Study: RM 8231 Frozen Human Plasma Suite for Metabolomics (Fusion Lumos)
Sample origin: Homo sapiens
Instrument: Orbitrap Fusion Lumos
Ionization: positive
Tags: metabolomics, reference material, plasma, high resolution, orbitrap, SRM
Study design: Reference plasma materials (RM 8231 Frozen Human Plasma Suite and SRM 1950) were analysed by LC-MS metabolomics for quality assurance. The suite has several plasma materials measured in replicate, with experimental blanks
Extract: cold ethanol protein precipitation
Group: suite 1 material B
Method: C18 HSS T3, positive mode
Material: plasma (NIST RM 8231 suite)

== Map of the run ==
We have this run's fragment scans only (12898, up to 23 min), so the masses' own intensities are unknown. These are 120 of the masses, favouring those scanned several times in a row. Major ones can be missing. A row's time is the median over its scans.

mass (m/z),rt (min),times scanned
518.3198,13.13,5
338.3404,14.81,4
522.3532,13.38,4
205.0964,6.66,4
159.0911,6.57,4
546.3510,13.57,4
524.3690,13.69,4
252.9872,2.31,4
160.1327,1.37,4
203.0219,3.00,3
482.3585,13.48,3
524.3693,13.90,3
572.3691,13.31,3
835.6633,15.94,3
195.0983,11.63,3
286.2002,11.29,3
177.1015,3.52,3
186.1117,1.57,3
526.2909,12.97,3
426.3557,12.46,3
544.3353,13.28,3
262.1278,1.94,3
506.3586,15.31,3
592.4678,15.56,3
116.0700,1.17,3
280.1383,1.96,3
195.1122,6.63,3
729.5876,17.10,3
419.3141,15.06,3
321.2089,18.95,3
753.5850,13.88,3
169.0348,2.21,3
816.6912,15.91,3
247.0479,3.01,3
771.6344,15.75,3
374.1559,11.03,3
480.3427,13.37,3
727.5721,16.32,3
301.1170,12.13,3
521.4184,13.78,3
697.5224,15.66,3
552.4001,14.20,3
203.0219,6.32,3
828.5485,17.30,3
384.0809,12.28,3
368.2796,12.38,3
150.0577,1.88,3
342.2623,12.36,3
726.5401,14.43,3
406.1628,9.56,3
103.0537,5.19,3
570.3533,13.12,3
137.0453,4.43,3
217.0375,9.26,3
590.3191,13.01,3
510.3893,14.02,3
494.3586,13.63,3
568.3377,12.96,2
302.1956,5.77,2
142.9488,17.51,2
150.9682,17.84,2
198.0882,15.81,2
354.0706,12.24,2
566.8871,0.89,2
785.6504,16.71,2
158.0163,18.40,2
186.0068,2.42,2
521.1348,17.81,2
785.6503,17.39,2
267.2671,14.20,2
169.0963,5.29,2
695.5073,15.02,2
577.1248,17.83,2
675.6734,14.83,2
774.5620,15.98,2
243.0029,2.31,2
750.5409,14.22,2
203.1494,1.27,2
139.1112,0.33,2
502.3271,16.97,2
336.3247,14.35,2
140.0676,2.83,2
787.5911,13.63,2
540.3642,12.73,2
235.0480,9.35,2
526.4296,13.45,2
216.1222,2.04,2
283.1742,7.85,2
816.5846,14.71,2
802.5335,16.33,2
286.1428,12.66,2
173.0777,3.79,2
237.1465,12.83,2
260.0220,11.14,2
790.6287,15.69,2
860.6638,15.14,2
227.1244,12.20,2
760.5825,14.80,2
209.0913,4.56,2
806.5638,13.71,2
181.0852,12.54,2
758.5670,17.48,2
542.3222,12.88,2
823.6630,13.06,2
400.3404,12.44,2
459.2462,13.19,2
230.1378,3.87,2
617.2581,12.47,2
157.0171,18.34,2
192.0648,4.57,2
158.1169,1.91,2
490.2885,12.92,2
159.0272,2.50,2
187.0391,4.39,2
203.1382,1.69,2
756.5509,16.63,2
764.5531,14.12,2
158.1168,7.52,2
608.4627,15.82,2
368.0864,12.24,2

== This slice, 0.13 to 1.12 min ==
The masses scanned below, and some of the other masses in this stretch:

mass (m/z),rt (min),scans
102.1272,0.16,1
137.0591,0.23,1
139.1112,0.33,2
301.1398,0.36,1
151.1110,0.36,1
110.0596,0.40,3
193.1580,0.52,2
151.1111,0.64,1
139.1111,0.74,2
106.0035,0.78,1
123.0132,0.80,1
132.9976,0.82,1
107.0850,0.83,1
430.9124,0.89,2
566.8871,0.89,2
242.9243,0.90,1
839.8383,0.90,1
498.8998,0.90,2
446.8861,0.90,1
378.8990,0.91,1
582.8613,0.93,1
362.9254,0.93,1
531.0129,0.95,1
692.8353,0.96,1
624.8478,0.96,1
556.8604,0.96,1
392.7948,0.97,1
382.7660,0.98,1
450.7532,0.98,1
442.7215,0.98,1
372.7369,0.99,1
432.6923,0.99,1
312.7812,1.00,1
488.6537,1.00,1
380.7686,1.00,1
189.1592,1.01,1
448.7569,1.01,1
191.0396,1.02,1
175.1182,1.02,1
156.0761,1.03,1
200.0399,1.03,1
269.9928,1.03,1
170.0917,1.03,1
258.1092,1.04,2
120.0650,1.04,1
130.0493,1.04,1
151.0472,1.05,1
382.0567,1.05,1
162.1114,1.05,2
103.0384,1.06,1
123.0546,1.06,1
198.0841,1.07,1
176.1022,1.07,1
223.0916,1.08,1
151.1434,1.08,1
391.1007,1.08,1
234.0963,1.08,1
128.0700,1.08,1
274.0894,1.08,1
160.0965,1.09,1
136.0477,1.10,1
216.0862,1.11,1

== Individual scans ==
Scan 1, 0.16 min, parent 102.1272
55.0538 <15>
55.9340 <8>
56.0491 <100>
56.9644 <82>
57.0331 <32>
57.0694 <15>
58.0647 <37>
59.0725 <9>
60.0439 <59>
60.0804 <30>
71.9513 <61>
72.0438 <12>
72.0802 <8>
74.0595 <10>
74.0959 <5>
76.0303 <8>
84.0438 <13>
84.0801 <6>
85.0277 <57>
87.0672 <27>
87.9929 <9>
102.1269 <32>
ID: Tentative composition C6H16N+. Much of the strong signal is not assigned to this ion.

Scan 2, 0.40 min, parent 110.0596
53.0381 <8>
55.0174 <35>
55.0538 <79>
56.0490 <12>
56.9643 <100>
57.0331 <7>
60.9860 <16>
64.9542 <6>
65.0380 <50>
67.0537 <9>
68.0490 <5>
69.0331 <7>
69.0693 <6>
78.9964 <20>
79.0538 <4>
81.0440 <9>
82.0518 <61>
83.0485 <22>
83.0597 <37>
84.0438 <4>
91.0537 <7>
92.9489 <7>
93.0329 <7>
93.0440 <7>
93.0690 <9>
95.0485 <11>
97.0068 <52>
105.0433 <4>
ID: Composition C6H8NO+; not identified further. This scan alone may not settle the call. Much of the strong signal is not assigned to this ion.

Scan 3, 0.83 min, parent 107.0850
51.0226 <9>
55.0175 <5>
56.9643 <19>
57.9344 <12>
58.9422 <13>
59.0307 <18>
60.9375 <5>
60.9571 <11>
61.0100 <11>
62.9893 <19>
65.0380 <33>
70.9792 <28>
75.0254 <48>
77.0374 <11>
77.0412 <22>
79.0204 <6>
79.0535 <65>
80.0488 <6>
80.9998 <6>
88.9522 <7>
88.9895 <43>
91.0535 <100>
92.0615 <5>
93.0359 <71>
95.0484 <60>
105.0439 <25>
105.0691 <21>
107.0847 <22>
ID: Composition C8H11+; not identified further. Possibly formed in the source. Much of the strong signal is not assigned to this ion.

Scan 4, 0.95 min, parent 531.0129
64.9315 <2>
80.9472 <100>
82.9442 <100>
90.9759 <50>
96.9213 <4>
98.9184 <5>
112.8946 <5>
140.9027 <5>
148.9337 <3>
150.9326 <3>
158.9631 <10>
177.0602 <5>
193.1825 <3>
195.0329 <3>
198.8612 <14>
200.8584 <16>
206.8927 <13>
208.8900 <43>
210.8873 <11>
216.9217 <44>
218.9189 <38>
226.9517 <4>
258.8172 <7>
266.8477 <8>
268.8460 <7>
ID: Likely inorganic or metal-containing ion.

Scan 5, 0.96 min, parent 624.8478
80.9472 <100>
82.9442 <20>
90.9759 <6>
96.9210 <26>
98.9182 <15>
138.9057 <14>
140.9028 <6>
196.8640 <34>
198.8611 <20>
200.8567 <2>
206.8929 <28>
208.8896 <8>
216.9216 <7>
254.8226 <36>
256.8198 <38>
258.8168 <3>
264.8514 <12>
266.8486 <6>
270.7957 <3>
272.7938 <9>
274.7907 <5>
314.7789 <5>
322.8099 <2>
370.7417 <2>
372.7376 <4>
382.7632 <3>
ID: Likely inorganic or metal-containing ion.

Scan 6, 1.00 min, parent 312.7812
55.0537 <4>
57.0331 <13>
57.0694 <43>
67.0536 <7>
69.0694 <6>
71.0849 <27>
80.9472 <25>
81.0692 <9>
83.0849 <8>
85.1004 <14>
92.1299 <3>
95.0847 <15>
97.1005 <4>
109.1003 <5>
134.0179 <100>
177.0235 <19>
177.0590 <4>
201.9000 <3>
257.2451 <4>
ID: Reads as salt cluster ion (Cl5Na6+). This scan alone may not settle the call.

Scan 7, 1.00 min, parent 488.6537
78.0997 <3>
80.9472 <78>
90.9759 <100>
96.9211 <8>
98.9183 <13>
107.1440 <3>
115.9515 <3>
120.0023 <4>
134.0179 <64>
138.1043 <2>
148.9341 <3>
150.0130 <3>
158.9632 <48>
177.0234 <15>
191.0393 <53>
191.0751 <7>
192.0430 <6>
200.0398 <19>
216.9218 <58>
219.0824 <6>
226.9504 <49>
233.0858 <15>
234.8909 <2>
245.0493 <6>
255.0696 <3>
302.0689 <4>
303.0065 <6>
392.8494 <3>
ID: Likely inorganic or metal-containing ion.

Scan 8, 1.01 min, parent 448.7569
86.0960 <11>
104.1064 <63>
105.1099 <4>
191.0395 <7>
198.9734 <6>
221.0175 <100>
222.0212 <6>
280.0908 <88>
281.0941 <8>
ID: Low-mass fragments fit 104.1064 C5H14NO+, 86.0960 C5H12N+. Often a marker: 104.1064 (choline); isomers are possible.

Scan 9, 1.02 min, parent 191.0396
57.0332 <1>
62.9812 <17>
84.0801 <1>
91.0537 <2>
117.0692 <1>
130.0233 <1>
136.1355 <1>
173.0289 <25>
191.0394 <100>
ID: Mass differences fit H2O to 173.0289. Low-mass fragments fit 117.0692 C9H9+.

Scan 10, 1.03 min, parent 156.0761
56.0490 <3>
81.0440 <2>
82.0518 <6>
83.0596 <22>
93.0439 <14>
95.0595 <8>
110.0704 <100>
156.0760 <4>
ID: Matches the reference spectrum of histidine. Formula C6H9N3O2, ion [M+H]+, structure NC(Cc1cnc[nH]1)C(=O)O.
Peak assignments:
- 156.0760 = C6H10N3O2+ (precursor)
- 110.0704 = C5H8N3+ histidine immonium
- 95.0595 = C5H7N2+ loss of CH3NO2
- 93.0439 = C5H5N2+ loss of CH5NO2
- 83.0596 = C4H7N2+ loss of C2H3NO2
- 81.0440 = C4H5N2+ loss of C2H5NO2
- 56.0490 = C3H6N+ loss of C3H4N2O2

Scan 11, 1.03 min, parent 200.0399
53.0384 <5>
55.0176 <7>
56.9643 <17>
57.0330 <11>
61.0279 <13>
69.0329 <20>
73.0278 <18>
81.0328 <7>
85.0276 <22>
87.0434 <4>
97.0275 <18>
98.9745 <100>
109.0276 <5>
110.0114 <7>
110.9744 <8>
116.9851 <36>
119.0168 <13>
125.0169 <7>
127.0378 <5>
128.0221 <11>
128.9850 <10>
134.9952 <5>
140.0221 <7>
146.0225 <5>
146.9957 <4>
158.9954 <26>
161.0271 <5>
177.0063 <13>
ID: Elutes with scan 10, and the two masses fit one molecule, C6H9N3O2, as [M+H]+ there and [M+2Na-H]+ here. From this scan alone: Low-mass fragments fit 127.0378 C6H7O3+.

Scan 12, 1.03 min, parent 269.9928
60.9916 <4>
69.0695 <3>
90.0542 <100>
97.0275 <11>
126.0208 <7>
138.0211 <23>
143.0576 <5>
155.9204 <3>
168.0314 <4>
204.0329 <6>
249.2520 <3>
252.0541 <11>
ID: Unknown.

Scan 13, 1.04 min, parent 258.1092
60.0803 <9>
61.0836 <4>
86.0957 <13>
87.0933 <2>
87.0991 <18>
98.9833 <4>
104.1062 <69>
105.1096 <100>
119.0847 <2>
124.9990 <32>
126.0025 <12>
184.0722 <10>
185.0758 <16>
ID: Composition C8H21NO6P+; not identified further.

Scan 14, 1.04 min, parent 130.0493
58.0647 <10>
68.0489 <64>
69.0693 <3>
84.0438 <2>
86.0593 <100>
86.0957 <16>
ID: Composition C5H8NO3+; not identified further.
Peak assignments:
- 86.0593 = C4H8NO+ loss of CO2
- 68.0489 = C4H6N+ loss of CH2O3
- 58.0647 = C3H8N+ loss of C2O3

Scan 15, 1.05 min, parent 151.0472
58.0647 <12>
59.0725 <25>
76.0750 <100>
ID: Composition C5H8N2NaO2+; not identified further. Another ion of the same compound would help confirm this. Much of the strong signal is not assigned to this ion.

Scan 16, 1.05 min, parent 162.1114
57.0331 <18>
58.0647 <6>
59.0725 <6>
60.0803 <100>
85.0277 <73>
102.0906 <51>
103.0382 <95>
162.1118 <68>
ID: Composition C7H16NO3+; not identified further.
Peak assignments:
- 162.1118 = C7H16NO3+ (precursor)
- 103.0382 = C4H7O3+ loss of C3H9N
- 102.0906 = C5H12NO+ loss of C2H4O2
- 85.0277 = C4H5O2+
- 60.0803 = C3H10N+ loss of C4H6O3
- 58.0647 = C3H8N+ loss of C4H8O3
- 57.0331 = C3H5O+ loss of C4H11NO2

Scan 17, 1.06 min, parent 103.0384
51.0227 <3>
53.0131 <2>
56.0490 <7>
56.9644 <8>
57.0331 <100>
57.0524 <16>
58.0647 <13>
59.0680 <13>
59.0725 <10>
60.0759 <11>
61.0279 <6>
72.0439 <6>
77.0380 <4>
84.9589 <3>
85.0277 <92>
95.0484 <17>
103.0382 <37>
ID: Composition C4H7O3+; not identified further. Possibly formed in the source.
Peak assignments:
- 103.0382 = C4H7O3+ (precursor)
- 85.0277 = C4H5O2+ loss of H2O
- 61.0279 = C2H5O2+ loss of C2H2O
- 57.0331 = C3H5O+ loss of CH2O2

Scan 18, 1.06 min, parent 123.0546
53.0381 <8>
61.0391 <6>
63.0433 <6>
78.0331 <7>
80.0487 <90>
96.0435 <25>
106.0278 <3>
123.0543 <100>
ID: Nicotinamide, C6H6N2O, [M+H]+, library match (level 2). SMILES NC(=O)c1cccnc1.
Peak assignments:
- 123.0543 = C6H7N2O+ (precursor)
- 106.0278 = C6H4NO+ loss of NH3
- 96.0435 = C5H6NO+ loss of HCN
- 80.0487 = C5H6N+ loss of HNCO
- 78.0331 = C5H4N+ loss of CH3NO
- 53.0381 = C4H5+ loss of C2H2N2O

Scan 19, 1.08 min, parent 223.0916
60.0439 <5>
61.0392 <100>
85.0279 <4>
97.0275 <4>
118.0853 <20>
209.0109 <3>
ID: [M+H]+ of C7H14N2O6; best candidate, uncertain: NC(=O)NC1OC(CO)C(O)C(O)C1O.
Possible structures for C7H14N2O6 [M+H]+ (probability):
- NC(=O)NC1OC(CO)C(O)C(O)C1O (54%)
- not listed (46%)
Peak assignments:
- 118.0853 = C5H12NO2+ loss of C2H3NO4
- 97.0275 = C5H5O2+
- 60.0439 = C2H6NO+ loss of C5H9NO5

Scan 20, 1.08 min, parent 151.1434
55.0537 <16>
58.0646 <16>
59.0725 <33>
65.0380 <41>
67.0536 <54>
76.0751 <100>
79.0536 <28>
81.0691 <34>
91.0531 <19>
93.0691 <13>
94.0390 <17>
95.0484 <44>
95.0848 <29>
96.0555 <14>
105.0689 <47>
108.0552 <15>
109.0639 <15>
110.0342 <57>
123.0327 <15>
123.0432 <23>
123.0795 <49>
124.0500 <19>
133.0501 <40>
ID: Composition C6H19N2O2+; not identified further. This scan alone may not settle the call.

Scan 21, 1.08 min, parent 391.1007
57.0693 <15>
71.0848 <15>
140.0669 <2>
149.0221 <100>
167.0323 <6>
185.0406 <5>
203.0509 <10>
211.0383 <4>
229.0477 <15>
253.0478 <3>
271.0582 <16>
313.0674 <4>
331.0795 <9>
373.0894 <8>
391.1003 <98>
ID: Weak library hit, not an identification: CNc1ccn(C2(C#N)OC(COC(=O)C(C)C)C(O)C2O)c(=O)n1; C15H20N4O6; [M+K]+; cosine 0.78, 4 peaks. Mass differences fit C6H10O5 to 229.0477. Low-mass fragments fit 71.0848 C5H11+, 57.0693 C4H9+.

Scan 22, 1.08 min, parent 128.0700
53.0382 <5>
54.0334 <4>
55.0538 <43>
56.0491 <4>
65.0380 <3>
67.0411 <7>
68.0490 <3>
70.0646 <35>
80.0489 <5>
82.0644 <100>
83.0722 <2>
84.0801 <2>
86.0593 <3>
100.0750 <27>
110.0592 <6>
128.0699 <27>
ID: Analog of N-Methylvaline (CNC(C(=O)O)C(C)C); mass difference -4.0313, -H4. Likely C6H9NO2, observed as [M+H]+. Reads as four fewer hydrogens (two more double bonds or rings). The scaffold is a hypothesis.
Peak assignments:
- 128.0699 = C6H10NO2+ (precursor)
- 82.0644 = C5H8N+ loss of CH2O2
- 70.0646 = C4H8N+ loss of C2H2O2
- 56.0491 = C3H6N+ loss of C3H4O2
- 55.0538 = C4H7+ loss of C2H3NO2
- 53.0382 = C4H5+ loss of C2H5NO2

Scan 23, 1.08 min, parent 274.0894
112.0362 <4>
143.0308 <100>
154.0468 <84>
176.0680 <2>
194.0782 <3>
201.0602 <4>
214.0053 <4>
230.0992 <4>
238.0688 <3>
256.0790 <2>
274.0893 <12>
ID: Likely CC(NC(C=O)C(O)C(O)C(O)CO)C(=O)O (C9H17NO7, [M+Na]+).
Possible structures for C9H17NO7 [M+Na]+ (probability):
- CC(NC(C=O)C(O)C(O)C(O)CO)C(=O)O (81%)
- CC(NC1C(O)OC(CO)C(O)C1O)C(=O)O (in silico) (3%)
- not listed (16%)
Peak assignments:
- 274.0893 = C9H17NNaO7+ (precursor)
- 154.0468 = C5H9NNaO3+ loss of C4H8O4
- 143.0308 = C4H8NaO4+ loss of C5H9NO3

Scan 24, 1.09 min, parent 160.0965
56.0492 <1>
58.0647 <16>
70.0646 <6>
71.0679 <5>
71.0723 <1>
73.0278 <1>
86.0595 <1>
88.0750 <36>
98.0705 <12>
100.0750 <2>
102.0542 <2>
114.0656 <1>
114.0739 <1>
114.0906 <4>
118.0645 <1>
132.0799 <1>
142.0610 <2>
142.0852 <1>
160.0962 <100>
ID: [M+H]+ of C7H13NO3; best candidate, uncertain: Betonicine, C[N+]1(C)CC(O)CC1C(=O)[O-].
Possible structures for C7H13NO3 [M+H]+ (probability):
- Betonicine, C[N+]1(C)CC(O)CC1C(=O)[O-] (66%)
- not listed (34%)
Peak assignments:
- 160.0962 = C7H14NO3+ (precursor)
- 114.0906 = C6H12NO+ loss of CH2O2
- 102.0542 = C4H8NO2+ loss of C3H6O
- 88.0750 = C4H10NO+ loss of C3H4O2
- 70.0646 = C4H8N+ loss of C3H6O3
- 58.0647 = C3H8N+ loss of C4H6O3

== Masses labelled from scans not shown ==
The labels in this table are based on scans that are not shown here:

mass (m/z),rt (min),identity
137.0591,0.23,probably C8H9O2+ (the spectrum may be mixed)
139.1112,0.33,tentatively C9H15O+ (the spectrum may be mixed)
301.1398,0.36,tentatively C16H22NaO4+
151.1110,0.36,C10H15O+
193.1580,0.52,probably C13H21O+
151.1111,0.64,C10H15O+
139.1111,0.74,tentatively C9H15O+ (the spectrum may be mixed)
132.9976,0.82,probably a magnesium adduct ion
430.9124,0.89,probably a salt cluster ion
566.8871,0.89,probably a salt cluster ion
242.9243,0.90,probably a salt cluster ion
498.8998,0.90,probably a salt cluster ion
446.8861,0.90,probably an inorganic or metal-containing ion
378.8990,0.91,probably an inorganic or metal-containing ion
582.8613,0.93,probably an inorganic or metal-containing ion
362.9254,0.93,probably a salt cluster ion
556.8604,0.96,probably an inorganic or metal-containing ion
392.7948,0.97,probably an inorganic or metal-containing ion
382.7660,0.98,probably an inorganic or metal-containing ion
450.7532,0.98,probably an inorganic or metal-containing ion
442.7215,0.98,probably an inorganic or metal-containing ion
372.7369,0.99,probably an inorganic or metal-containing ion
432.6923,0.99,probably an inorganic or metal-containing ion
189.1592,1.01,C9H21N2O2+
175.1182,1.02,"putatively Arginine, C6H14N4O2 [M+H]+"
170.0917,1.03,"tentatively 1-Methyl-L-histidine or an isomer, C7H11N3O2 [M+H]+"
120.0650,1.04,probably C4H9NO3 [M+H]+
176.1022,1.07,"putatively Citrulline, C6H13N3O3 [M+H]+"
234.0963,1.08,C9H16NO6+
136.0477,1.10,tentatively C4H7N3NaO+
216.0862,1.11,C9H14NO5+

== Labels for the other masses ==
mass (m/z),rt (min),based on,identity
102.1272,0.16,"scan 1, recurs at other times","tentatively C6H16N+ (the spectrum may be mixed) (perhaps background, or a peak's tail)"
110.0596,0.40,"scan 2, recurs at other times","probably C6H8NO+ (the spectrum may be mixed) (perhaps background, or a peak's tail)"
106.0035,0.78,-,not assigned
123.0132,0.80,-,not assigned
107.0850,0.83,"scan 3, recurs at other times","probably C8H11+ (the spectrum may be mixed) (perhaps background, or a peak's tail)"
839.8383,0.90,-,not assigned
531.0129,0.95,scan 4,probably an inorganic or metal-containing ion
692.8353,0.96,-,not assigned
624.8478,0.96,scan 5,probably an inorganic or metal-containing ion
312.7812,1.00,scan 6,probably a salt cluster ion
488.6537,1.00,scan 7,probably an inorganic or metal-containing ion
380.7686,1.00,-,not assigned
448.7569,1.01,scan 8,not assigned
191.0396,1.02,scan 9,not assigned
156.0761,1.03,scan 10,"putatively histidine, C6H9N3O2 [M+H]+"
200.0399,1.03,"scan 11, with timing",probably [M+2Na-H]+ of the molecule that gives 156.0761 (putatively histidine)
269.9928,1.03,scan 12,not assigned
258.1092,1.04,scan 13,probably C8H21NO6P+
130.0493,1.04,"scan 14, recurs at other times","C5H8NO3+ (perhaps background, or a peak's tail)"
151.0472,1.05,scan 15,probably C5H8N2NaO2+ (the spectrum may be mixed)
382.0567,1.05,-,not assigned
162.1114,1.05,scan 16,C7H16NO3+
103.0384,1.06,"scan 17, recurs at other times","probably C4H7O3+ (perhaps background, or a peak's tail)"
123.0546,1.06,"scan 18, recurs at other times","putatively Nicotinamide, C6H6N2O [M+H]+ (perhaps background, or a peak's tail)"
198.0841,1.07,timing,probably [M+Na]+ of the molecule that gives 176.1022 (putatively Citrulline)
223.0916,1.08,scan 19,"tentatively NC(=O)NC1OC(CO)C(O)C(O)C1O, C7H14N2O6 [M+H]+"
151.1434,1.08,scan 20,probably C6H19N2O2+
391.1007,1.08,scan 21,not assigned
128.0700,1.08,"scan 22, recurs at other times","probably C6H9NO2 [M+H]+ (perhaps background, or a peak's tail)"
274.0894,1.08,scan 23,"likely CC(NC(C=O)C(O)C(O)C(O)CO)C(=O)O, C9H17NO7 [M+Na]+"
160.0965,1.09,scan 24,"tentatively Betonicine, C7H13NO3 [M+H]+"

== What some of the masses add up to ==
- At 1.03 min, 2 masses probably come from one molecule, putatively histidine (C6H9N3O2): 156.0761 [M+H]+ and 200.0399 [M+2Na-H]+.
- At 1.07 min, 2 masses probably come from one molecule, putatively Citrulline (C6H13N3O3): 176.1022 [M+H]+ and 198.0841 [M+Na]+.